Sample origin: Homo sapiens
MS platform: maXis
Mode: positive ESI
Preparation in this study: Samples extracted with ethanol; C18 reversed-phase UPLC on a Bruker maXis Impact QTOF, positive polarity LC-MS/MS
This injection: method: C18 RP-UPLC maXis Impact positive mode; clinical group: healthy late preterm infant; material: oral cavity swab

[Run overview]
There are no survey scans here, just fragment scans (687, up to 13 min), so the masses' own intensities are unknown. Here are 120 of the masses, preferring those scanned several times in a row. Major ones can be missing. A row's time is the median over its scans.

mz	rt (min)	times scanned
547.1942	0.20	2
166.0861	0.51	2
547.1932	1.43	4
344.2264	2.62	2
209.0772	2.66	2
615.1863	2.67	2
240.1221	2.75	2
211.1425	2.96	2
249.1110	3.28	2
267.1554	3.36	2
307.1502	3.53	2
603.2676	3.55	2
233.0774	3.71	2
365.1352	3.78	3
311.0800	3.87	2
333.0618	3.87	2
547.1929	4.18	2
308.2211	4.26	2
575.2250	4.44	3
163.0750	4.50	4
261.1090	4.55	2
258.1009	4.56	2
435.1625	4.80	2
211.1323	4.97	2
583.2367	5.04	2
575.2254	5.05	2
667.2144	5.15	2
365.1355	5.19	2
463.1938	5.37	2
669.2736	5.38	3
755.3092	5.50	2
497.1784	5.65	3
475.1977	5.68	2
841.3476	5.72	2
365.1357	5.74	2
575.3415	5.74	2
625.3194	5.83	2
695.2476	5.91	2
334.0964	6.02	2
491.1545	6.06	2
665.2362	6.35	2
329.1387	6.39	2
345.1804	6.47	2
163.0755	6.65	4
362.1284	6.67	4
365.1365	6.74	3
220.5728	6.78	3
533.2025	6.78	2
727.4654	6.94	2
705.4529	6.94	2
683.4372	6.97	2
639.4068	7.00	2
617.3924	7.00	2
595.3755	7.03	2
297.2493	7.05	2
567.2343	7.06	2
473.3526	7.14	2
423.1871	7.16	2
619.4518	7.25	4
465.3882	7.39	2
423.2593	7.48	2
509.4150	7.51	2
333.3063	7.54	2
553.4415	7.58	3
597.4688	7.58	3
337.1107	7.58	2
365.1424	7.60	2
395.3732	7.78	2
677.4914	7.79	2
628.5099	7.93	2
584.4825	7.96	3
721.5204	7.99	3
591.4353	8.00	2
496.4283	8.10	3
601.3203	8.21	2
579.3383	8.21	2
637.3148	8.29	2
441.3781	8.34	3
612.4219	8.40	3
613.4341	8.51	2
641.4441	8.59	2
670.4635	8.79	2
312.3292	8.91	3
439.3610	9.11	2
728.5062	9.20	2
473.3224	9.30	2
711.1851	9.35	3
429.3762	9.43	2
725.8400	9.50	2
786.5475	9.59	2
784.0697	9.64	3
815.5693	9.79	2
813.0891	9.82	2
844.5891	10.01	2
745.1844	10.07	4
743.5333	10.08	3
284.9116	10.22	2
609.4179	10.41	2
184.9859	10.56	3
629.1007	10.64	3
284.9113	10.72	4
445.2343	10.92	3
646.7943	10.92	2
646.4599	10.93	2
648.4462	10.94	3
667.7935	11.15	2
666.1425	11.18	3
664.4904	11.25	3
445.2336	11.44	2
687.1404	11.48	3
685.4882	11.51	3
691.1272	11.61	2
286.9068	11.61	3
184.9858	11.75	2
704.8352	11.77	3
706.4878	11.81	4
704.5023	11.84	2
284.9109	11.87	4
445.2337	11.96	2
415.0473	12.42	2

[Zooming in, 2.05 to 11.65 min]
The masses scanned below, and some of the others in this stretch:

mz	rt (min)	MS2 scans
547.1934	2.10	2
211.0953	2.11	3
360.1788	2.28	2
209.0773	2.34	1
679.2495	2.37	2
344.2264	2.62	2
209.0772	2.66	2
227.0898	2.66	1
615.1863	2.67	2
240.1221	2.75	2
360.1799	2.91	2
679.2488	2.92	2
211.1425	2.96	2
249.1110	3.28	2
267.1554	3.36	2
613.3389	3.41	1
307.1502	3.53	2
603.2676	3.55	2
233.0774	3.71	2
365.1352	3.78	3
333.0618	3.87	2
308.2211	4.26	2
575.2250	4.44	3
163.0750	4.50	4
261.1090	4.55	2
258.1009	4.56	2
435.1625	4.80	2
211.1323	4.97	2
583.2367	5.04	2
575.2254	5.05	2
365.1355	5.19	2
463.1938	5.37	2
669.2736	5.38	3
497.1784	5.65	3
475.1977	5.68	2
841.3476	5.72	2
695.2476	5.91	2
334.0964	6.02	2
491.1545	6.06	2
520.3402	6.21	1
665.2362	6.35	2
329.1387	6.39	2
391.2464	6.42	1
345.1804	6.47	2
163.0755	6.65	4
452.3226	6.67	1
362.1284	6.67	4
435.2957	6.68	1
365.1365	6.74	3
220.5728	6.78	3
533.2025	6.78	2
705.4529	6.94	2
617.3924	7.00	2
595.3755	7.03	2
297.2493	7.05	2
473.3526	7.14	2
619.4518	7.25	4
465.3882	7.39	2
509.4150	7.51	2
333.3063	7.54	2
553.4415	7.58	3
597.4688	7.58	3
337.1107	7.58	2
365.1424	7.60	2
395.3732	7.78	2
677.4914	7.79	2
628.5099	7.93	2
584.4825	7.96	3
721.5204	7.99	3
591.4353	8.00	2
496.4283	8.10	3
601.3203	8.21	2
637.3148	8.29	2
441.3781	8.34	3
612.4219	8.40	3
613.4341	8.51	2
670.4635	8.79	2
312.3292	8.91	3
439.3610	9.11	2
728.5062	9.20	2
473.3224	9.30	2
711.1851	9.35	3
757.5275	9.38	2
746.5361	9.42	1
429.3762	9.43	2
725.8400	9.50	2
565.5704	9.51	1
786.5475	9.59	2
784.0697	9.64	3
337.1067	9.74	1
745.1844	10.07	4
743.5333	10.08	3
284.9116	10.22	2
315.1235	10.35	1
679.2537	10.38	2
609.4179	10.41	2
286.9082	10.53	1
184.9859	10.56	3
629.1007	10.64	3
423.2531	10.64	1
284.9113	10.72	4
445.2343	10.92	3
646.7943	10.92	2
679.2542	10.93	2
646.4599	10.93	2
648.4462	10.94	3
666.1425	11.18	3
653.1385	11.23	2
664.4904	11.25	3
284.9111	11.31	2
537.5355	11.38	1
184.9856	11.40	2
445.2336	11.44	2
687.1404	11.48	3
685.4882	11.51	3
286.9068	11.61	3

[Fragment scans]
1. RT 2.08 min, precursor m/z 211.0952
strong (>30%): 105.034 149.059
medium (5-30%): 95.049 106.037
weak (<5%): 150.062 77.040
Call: Likely 2-(2-Hydroxyethoxy)ethyl benzoate, O=C(OCCOCCO)c1ccccc1 (C11H14O4, [M+H]+). Estimated probability 0.75. Class: Benzene and substituted derivatives.
Structure candidates for C11H14O4 [M+H]+, most likely first:
2-(2-Hydroxyethoxy)ethyl benzoate, O=C(OCCOCCO)c1ccccc1, p=0.75
something else, p=0.25
Assigned peaks:
149.059 C9H9O2+ (C2H6O2 lost)
105.034 C7H5O+ benzoyl
95.049 C6H7O+
77.040 C6H5+ phenyl

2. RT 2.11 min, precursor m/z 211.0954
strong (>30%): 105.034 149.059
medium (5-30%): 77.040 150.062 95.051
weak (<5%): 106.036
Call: Likely 2-(2-Hydroxyethoxy)ethyl benzoate, O=C(OCCOCCO)c1ccccc1 (C11H14O4, [M+H]+). Estimated probability 0.75. Class: Benzene and substituted derivatives.
Structure candidates for C11H14O4 [M+H]+, most likely first:
2-(2-Hydroxyethoxy)ethyl benzoate, O=C(OCCOCCO)c1ccccc1, p=0.75
something else, p=0.25
Assigned peaks:
149.059 C9H9O2+ (C2H6O2 lost)
105.034 C7H5O+ benzoyl
95.051 C6H7O+
77.040 C6H5+ phenyl

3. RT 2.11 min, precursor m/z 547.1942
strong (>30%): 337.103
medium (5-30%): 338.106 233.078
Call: Tentative formulas, best first: C26H31N2O11+ 0.09. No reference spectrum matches.

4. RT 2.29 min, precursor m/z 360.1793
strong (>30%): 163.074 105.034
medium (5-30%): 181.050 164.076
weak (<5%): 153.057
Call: Tentatively Di(propylene glycol) dibenzoate, CC(COCC(C)OC(=O)c1ccccc1)OC(=O)c1ccccc1 (C20H22O5, [M+NH4]+). Estimated probability 0.62. Class: Benzene and substituted derivatives.
Structure candidates for C20H22O5 [M+NH4]+, most likely first:
Di(propylene glycol) dibenzoate, CC(COCC(C)OC(=O)c1ccccc1)OC(=O)c1ccccc1, p=0.62
2-(2-benzoyloxypropoxy)propyl benzoate, CC(COC(=O)c1ccccc1)OCC(C)OC(=O)c1ccccc1, p=0.14
2-(1-benzoyloxypropan-2-yloxy)propyl benzoate, CC(COC(=O)c1ccccc1)OC(C)COC(=O)c1ccccc1, p=0.06
3-(3-benzoyloxypropoxy)propyl benzoate, O=C(OCCCOCCCOC(=O)c1ccccc1)c1ccccc1, p=0.04
something else, p=0.14
Assigned peaks:
181.050 C9H9O4+
163.074 C10H11O2+
105.034 C7H5O+

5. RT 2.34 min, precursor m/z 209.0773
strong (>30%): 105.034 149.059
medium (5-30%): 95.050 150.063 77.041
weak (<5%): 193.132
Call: Ion C9H14NaO4+, likely [M+Na]+ of C9H14O4; structure open. This ion alone may not settle the call. Estimated probability 0.82.
Assigned peaks:
105.034 C7H5O+
95.050 C6H7O+

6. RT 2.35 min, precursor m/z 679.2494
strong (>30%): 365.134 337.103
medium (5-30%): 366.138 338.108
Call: Tentative formulas, best first: C29H43O18+ 0.14. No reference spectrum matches.

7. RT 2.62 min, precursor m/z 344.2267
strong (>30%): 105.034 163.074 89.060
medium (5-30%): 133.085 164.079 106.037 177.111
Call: Likely heptaethylene glycol, OCCOCCOCCOCCOCCOCCOCCO (C14H30O8, [M+NH4]+). Estimated probability 0.88.
Structure candidates for C14H30O8 [M+NH4]+, most likely first:
heptaethylene glycol, OCCOCCOCCOCCOCCOCCOCCO, p=0.88
something else, p=0.12
Assigned peaks:
177.111 C8H17O4+
163.074 C10H11O2+
133.085 C6H13O3+
105.034 C7H5O+
89.060 C4H9O2+

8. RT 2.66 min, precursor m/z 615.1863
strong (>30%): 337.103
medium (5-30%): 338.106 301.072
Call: Tentative formulas, best first: C34H31O11+ 0.24. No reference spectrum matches.

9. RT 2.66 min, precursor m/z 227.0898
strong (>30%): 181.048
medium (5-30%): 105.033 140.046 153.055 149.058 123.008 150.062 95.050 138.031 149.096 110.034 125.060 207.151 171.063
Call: Ion C11H15O5+, likely [M+H]+ of C11H14O5; structure open. Estimated probability 0.94.
Structure candidates for C11H14O5 [M+H]+, most likely first:
COc1cc(C(=O)CCO)cc(OC)c1O, p=0.49
3-hydroxy-1-(3-hydroxy-4,5-dimethoxyphenyl)propan-1-one, COc1cc(C(=O)CCO)cc(O)c1OC, p=0.04
something else, p=0.47
Assigned peaks:
181.048 C9H9O4+ (C2H6O lost)
153.055 C8H9O3+ (C3H6O2 lost)
149.096 C10H13O+ (CH2O4 lost)
149.058 C9H9O2+ (C2H6O3 lost)
125.060 C7H9O2+
105.033 C7H5O+
95.050 C6H7O+

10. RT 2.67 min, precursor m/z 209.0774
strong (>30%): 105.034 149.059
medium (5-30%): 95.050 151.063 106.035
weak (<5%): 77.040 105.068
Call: Ion C9H14NaO4+, likely [M+Na]+ of C9H14O4; structure open. This ion alone may not settle the call. Estimated probability 0.90.
Assigned peaks:
105.034 C7H5O+
95.050 C6H7O+
77.040 C6H5+

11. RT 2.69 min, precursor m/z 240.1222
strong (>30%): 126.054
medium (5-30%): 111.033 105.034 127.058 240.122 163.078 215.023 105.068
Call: Tentative composition C12H18NO4+. Estimated probability 0.62.
Assigned peaks:
240.122 precursor
126.054 C6H8NO2+
105.068 C8H9+
105.034 C7H5O+

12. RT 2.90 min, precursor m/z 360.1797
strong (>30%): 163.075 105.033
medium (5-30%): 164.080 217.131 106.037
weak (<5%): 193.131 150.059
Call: Tentatively Di(propylene glycol) dibenzoate, CC(COCC(C)OC(=O)c1ccccc1)OC(=O)c1ccccc1 (C20H22O5, [M+NH4]+). Estimated probability 0.63. Class: Benzene and substituted derivatives.
Structure candidates for C20H22O5 [M+NH4]+, most likely first:
Di(propylene glycol) dibenzoate, CC(COCC(C)OC(=O)c1ccccc1)OC(=O)c1ccccc1, p=0.63
2-(2-benzoyloxypropoxy)propyl benzoate, CC(COC(=O)c1ccccc1)OCC(C)OC(=O)c1ccccc1, p=0.14
2-(1-benzoyloxypropan-2-yloxy)propyl benzoate, CC(COC(=O)c1ccccc1)OC(C)COC(=O)c1ccccc1, p=0.06
3-(3-benzoyloxypropoxy)propyl benzoate, O=C(OCCCOCCCOC(=O)c1ccccc1)c1ccccc1, p=0.04
something else, p=0.13
Assigned peaks:
163.075 C10H11O2+
105.033 C7H5O+

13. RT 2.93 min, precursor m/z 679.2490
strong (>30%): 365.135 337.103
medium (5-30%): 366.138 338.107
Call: Tentative formulas, best first: C29H43O18+ 0.17. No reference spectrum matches.

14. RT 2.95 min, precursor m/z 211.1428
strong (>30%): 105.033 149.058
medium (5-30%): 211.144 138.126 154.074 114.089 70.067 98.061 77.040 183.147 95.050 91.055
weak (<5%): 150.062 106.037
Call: Tentative composition C11H19N2O2+. A better scan would help confirm this. Estimated probability 0.78.
Assigned peaks:
211.144 precursor
138.126 C9H16N+ (C2H3NO2 lost)
105.033 C7H5O+
98.061 C5H8NO+
95.050 C6H7O+
91.055 C7H7+
77.040 C6H5+
70.067 C4H8N+

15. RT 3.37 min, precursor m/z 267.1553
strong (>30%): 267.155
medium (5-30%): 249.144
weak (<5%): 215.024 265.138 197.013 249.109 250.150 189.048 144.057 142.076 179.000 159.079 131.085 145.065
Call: Ion C13H24NaO4+, likely [M+Na]+ of C13H24O4; structure open.

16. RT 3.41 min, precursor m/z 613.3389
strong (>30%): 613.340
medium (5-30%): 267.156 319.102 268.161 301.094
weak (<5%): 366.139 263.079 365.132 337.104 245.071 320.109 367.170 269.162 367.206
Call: HO-PEG13-OH, OCCOCCOCCOCCOCCOCCOCCOCCOCCOCCOCCOCCOCCO; C26H54O14, [M+Na]+. No standard was run. This ion alone may not settle the call. Estimated probability 0.91.
Assigned peaks:
613.340 precursor
365.132 C11H25O13+
301.094 C13H17O8+
263.079 C10H15O8+

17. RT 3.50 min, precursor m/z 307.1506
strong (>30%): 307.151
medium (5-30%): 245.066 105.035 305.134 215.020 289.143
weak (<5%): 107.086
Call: Ion C15H24NaO5+, likely [M+Na]+ of C15H24O5; structure open.

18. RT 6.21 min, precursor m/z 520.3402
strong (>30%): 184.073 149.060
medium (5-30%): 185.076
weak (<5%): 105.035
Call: Ion formula C26H51NO7P+; adduct and structure open. Estimated probability 1.00. Class: Glycerophospholipids.
Assigned peaks:
184.073 C5H15NO4P+
149.060 C9H9O2+
105.035 C7H5O+

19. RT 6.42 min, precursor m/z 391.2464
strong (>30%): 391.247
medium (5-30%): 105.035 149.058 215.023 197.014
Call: Ion formula C21H36NaO5+; adduct and structure open. This ion alone may not settle the call. Estimated probability 0.91.
Assigned peaks:
391.247 precursor
105.035 C7H5O+

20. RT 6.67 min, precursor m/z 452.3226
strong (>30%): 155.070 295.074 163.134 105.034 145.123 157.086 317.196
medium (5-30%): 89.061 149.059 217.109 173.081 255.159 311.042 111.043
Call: Ion formula C22H46NO8+; adduct and structure open. Estimated probability 1.00.
Assigned peaks:
173.081 C8H13O4+
163.134 C8H19O3+
157.086 C8H13O3+
155.070 C8H11O3+
149.059 C9H9O2+
145.123 C8H17O2+
111.043 C6H7O2+
105.034 C7H5O+
89.061 C4H9O2+

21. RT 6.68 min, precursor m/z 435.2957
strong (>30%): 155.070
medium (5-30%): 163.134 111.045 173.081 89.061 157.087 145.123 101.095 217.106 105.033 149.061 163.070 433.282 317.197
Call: Level 3: C22H42O8 | [M+H]+ | Bis[2-(2-butoxyethoxy)ethyl] hexandioate or isomer | CCCCOCCOCCOC(=O)CCCCC(=O)OCCOCCOCCCC.
Assigned peaks:
317.197 C16H29O6+
217.106 C10H17O5+
173.081 C8H13O4+
163.134 C8H19O3+
157.087 C8H13O3+
155.070 C8H11O3+
145.123 C8H17O2+
111.045 C6H7O2+
101.095 C6H13O+
89.061 C4H9O2+

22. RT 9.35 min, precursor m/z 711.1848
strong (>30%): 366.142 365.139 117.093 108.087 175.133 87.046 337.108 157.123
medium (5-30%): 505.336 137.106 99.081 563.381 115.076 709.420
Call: By mass alone: 117.093 C6H13O2+, 87.046 C4H7O2+. Formula: undetermined. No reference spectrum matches.

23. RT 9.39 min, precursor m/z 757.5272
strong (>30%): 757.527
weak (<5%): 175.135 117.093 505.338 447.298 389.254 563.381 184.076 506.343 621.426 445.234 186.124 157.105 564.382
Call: Tentative composition C42H75N2NaO6P+. This ion alone may not settle the call. Estimated probability 0.87.
Assigned peaks:
757.527 precursor
186.124 C11H17NNa+
184.076 C12H10NO+
117.093 C6H13O2+

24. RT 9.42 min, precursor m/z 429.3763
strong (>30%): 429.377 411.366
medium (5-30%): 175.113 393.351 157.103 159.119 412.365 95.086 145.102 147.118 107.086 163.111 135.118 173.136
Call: Tentatively CCC(CCC(C)C1CCC2C3C(=O)C=C4CC(O)CCC4(C)C3CCC12C)C(C)C or a related isomer (C29H48O2, [M+H]+). Estimated probability 0.51.
Structure candidates for C29H48O2 [M+H]+, most likely first:
CCC(CCC(C)C1CCC2C3C(=O)C=C4CC(O)CCC4(C)C3CCC12C)C(C)C, p=0.35
CCC(CCC(C)C1CCC2C3C(C=O)=C4CC(O)CCC4(C)C3CCC12C)C(C)C, p=0.07
Stigmastane-3,6-dione, CCC(CCC(C)C1CCC2C3CC(=O)C4CC(=O)CCC4(C)C3CCC12C)C(C)C, p=0.05
something else, p=0.53
Assigned peaks:
429.377 precursor
411.366 C29H47O+ (H2O lost)
393.351 C29H45+ (2 H2O lost)
175.113 C12H15O+
163.111 C11H15O+
159.119 C12H15+
147.118 C11H15+
145.102 C11H13+
135.118 C10H15+
107.086 C8H11+
95.086 C7H11+

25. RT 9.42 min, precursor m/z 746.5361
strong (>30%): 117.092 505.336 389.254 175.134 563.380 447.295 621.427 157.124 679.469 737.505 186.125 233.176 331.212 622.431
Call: Formula: undetermined. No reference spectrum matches.

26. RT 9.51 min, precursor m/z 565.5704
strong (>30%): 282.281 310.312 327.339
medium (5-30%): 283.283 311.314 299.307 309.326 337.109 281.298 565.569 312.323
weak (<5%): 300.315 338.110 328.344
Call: Tentatively N-[2-(hexadecanoylamino)ethyl]octadecanamide, CCCCCCCCCCCCCCCCCC(=O)NCCNC(=O)CCCCCCCCCCCCCCC or a related isomer (C36H72N2O2, [M+H]+). A better scan would help confirm this. Estimated probability 0.67.
Assigned peaks:
565.569 precursor
327.339 C20H43N2O+
312.323 C20H42NO+
310.312 C20H40NO+
309.326 C20H41N2+
299.307 C18H39N2O+
282.281 C18H36NO+
281.298 C18H37N2+

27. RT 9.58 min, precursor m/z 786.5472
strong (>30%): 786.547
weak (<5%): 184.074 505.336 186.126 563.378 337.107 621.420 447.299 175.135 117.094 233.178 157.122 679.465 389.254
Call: Tentative composition C44H78NNaO7P+. This ion alone may not settle the call. Estimated probability 0.72.
Assigned peaks:
786.547 precursor
621.420 C34H63NaO6P+
157.122 C9H17O2+

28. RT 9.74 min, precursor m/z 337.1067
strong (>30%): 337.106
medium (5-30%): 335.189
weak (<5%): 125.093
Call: Tentative composition C18H18NaO5+. A better scan would help confirm this.

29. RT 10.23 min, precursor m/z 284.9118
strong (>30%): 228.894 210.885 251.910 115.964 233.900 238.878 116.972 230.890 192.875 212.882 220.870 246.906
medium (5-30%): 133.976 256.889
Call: Reads as inorganic or metal-containing ion. Estimated probability 0.80.

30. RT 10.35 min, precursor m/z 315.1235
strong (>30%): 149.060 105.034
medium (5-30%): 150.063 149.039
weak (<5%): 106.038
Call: [M+H]+ of C18H18O5; probably Diethylene glycol dibenzoate, O=C(OCCOCCOC(=O)c1ccccc1)c1ccccc1 or a near isomer. Estimated probability 0.89.
Structure candidates for C18H18O5 [M+H]+, most likely first:
Diethylene glycol dibenzoate, O=C(OCCOCCOC(=O)c1ccccc1)c1ccccc1, p=0.42
something else, p=0.58
Assigned peaks:
149.060 C9H9O2+
105.034 C7H5O+

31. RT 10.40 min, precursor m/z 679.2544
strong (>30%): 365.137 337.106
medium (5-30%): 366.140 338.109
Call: Tentative formulas, best first: C40H39O10+ 0.17. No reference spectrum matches.

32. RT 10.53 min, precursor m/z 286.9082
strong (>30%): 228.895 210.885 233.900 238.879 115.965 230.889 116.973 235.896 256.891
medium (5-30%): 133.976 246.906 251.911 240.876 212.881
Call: Reads as inorganic or metal-containing ion. Estimated probability 0.80.

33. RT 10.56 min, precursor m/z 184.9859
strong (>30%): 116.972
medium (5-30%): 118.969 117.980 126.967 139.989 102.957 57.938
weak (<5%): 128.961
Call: Reads as inorganic or metal-containing ion. Estimated probability 0.80.

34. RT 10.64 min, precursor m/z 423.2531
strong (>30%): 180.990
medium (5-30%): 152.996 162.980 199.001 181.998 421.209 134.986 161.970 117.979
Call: Tentatively dibutyl 2-dibutoxyphosphorylbutanedioate, CCCCOC(=O)CC(C(=O)OCCCC)P(=O)(OCCCC)OCCCC (C20H39O7P, [M+H]+). A better scan would help confirm this. Estimated probability 0.56.
Structure candidates for C20H39O7P [M+H]+, most likely first:
dibutyl 2-dibutoxyphosphorylbutanedioate, CCCCOC(=O)CC(C(=O)OCCCC)P(=O)(OCCCC)OCCCC, p=0.56
something else, p=0.44
Assigned peaks:
180.990 C4H6O6P+
162.980 C4H4O5P+
152.996 C3H6O5P+

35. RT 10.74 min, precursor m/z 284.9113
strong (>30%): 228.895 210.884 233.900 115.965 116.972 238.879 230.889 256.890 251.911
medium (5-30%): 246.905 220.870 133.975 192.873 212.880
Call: Reads as inorganic or metal-containing ion. Estimated probability 0.80.

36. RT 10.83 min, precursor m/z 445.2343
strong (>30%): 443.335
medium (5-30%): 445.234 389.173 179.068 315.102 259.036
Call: Tentative composition C20H39NaO7P+. Some main peaks are unassigned, so the spectrum may be mixed.

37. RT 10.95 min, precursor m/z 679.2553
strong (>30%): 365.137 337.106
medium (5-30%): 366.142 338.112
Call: Tentative formulas, best first: C33H43O15+ 0.17; C40H39O10+ 0.11; C28H43N2O17+ 0.09. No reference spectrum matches.

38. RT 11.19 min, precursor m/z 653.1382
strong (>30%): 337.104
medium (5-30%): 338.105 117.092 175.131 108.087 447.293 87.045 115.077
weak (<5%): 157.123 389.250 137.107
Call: By mass alone: 115.077 C6H11O2+, 87.045 C4H7O2+. Formula: undetermined. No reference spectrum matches.

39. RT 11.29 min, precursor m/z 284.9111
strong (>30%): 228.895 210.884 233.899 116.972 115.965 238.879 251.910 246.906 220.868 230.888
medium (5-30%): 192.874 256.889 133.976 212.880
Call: Reads as inorganic or metal-containing ion. Estimated probability 0.80.

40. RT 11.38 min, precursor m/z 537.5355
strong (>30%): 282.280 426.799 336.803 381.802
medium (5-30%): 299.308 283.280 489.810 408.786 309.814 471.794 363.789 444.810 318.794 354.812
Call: Tentatively N-[2-(hexadecanoylamino)ethyl]hexadecanamide, CCCCCCCCCCCCCCCC(=O)NCCNC(=O)CCCCCCCCCCCCCCC or a related isomer (C34H68N2O2, [M+H]+). Some main peaks are unassigned, so the spectrum may be mixed.

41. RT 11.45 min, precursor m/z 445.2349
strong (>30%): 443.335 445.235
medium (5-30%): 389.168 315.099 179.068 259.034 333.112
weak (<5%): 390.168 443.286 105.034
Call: Tentative composition C20H39NaO7P+.

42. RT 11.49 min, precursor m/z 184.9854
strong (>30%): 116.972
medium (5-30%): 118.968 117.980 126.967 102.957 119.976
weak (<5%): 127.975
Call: Reads as inorganic or metal-containing ion. Estimated probability 0.80.

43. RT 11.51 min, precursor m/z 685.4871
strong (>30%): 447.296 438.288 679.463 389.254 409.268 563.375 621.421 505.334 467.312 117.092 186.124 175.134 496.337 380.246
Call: Formula: undetermined. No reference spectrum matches.

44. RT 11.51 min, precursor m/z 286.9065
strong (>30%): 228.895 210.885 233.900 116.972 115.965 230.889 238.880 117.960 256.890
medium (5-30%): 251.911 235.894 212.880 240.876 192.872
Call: Reads as inorganic or metal-containing ion. Estimated probability 0.80.

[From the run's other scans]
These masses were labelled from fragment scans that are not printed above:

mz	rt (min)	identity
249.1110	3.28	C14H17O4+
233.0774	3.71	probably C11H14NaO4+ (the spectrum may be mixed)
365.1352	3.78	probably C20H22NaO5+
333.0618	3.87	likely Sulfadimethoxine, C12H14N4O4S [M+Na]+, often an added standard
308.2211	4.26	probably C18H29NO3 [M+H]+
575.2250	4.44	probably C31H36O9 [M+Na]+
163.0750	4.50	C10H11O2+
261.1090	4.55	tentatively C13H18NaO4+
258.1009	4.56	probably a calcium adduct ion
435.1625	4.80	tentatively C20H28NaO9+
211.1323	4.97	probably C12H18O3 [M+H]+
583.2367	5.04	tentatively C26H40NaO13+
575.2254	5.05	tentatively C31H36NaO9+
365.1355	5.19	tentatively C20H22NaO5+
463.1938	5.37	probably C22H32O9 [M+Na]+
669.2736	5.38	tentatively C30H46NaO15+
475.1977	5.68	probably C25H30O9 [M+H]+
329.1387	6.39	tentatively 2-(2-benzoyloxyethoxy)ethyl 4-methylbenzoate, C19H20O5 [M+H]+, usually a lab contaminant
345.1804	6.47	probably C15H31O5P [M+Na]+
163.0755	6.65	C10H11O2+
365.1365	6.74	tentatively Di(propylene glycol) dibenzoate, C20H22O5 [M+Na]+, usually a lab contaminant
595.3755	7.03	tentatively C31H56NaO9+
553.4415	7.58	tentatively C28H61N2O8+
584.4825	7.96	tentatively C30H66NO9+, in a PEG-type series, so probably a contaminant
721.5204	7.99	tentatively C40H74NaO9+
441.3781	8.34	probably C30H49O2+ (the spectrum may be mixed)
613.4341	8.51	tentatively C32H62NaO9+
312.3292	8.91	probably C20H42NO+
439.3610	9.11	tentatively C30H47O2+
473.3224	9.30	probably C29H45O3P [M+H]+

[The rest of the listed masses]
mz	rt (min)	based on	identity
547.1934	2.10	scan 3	unknown
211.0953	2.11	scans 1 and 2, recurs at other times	likely 2-(2-Hydroxyethoxy)ethyl benzoate, C11H14O4 [M+H]+, usually a lab contaminant (perhaps background, or a peak's tail)
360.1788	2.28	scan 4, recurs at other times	tentatively Di(propylene glycol) dibenzoate, C20H22O5 [M+NH4]+, usually a lab contaminant (perhaps background, or a peak's tail)
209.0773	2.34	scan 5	probably C9H14O4 [M+Na]+
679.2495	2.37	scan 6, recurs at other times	unknown (perhaps background, or a peak's tail)
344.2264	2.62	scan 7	likely heptaethylene glycol, C14H30O8 [M+NH4]+, usually a lab contaminant
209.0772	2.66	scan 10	probably C9H14O4 [M+Na]+
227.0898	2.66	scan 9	probably C11H14O5 [M+H]+
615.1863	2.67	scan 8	unknown
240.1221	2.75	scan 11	tentatively C12H18NO4+
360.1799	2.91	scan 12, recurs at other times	tentatively Di(propylene glycol) dibenzoate, C20H22O5 [M+NH4]+, usually a lab contaminant (perhaps background, or a peak's tail)
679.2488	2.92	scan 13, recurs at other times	unknown (perhaps background, or a peak's tail)
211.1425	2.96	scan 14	tentatively C11H19N2O2+
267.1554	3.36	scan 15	probably C13H24O4 [M+Na]+
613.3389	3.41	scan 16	likely HO-PEG13-OH, C26H54O14 [M+Na]+, usually a lab contaminant
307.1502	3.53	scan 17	probably C15H24O5 [M+Na]+
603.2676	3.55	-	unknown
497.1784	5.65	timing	probably [M+Na]+ of the molecule that gives 475.1977 (C25H30O9)
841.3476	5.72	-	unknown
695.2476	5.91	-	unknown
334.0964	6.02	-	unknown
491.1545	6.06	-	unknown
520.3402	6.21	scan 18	C26H51NO7P+
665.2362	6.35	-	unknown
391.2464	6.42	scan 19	probably C21H36NaO5+
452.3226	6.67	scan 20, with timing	probably [M+NH4]+ of the molecule that gives 435.2957 (tentatively Bis[2-(2-butoxyethoxy)ethyl] hexandioate or an isomer), usually a lab contaminant
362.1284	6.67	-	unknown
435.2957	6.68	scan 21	tentatively Bis[2-(2-butoxyethoxy)ethyl] hexandioate or an isomer, C22H42O8 [M+H]+, usually a lab contaminant
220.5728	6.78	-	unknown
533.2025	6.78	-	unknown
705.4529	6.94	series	probably an ethoxylated polymer, one of a series 44.026 Da apart in neutral mass
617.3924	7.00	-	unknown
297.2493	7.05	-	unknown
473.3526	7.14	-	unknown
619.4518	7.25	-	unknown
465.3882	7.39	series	probably an ethoxylated polymer, one of a series 44.026 Da apart in neutral mass
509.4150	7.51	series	probably an ethoxylated polymer, one of a series 44.026 Da apart in neutral mass
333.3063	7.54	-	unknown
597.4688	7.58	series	probably an ethoxylated polymer, one of a series 44.026 Da apart in neutral mass
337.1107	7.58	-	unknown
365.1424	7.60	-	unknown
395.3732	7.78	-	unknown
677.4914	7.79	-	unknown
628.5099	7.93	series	probably an ethoxylated polymer, one of a series 44.026 Da apart in neutral mass
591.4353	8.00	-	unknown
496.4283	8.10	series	probably an ethoxylated polymer, one of a series 44.026 Da apart in neutral mass
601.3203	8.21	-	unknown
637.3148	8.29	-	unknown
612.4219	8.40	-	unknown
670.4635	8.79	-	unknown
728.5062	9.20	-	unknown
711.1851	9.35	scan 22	unknown
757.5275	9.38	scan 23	tentatively C42H75N2NaO6P+
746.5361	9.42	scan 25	unknown
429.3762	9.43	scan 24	tentatively CCC(CCC(C)C1CCC2C3C(=O)C=C4CC(O)CCC4(C)C3CCC12C)C(C)C or an isomer, C29H48O2 [M+H]+
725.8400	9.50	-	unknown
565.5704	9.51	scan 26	tentatively N-[2-(hexadecanoylamino)ethyl]octadecanamide or an isomer, C36H72N2O2 [M+H]+, usually a lab contaminant
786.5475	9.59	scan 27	tentatively C44H78NNaO7P+
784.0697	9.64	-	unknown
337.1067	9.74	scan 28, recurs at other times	tentatively C18H18NaO5+ (perhaps background, or a peak's tail)
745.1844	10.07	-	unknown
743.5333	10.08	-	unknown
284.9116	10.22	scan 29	probably an inorganic or metal-containing ion
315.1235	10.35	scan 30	likely Diethylene glycol dibenzoate or an isomer, C18H18O5 [M+H]+, usually a lab contaminant
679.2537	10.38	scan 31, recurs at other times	unknown (perhaps background, or a peak's tail)
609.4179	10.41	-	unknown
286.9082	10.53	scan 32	probably an inorganic or metal-containing ion
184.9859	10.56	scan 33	probably an inorganic or metal-containing ion
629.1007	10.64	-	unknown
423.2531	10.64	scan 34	tentatively dibutyl 2-dibutoxyphosphorylbutanedioate, C20H39O7P [M+H]+, usually a lab contaminant
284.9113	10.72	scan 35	probably an inorganic or metal-containing ion
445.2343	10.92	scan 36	tentatively C20H39NaO7P+ (the spectrum may be mixed)
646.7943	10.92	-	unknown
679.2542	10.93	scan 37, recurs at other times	unknown (perhaps background, or a peak's tail)
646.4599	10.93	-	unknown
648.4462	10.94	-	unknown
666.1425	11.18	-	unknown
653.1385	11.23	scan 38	unknown
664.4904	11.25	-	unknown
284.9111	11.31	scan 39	probably an inorganic or metal-containing ion
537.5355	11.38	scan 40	tentatively N-[2-(hexadecanoylamino)ethyl]hexadecanamide or an isomer, C34H68N2O2 [M+H]+ (the spectrum may be mixed), usually a lab contaminant
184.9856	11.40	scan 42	probably an inorganic or metal-containing ion
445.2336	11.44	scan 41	tentatively C20H39NaO7P+
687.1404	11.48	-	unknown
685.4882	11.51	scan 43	unknown
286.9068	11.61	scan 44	probably an inorganic or metal-containing ion

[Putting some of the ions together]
- At 5.68 min, 2 masses probably come from one molecule, C25H30O9: 475.1977 [M+H]+ and 497.1784 [M+Na]+.
- At 6.68 min, 2 masses probably come from one molecule, tentatively Bis[2-(2-butoxyethoxy)ethyl] hexandioate or an isomer (C22H42O8), usually a lab contaminant: 435.2957 [M+H]+ and 452.3226 [M+NH4]+.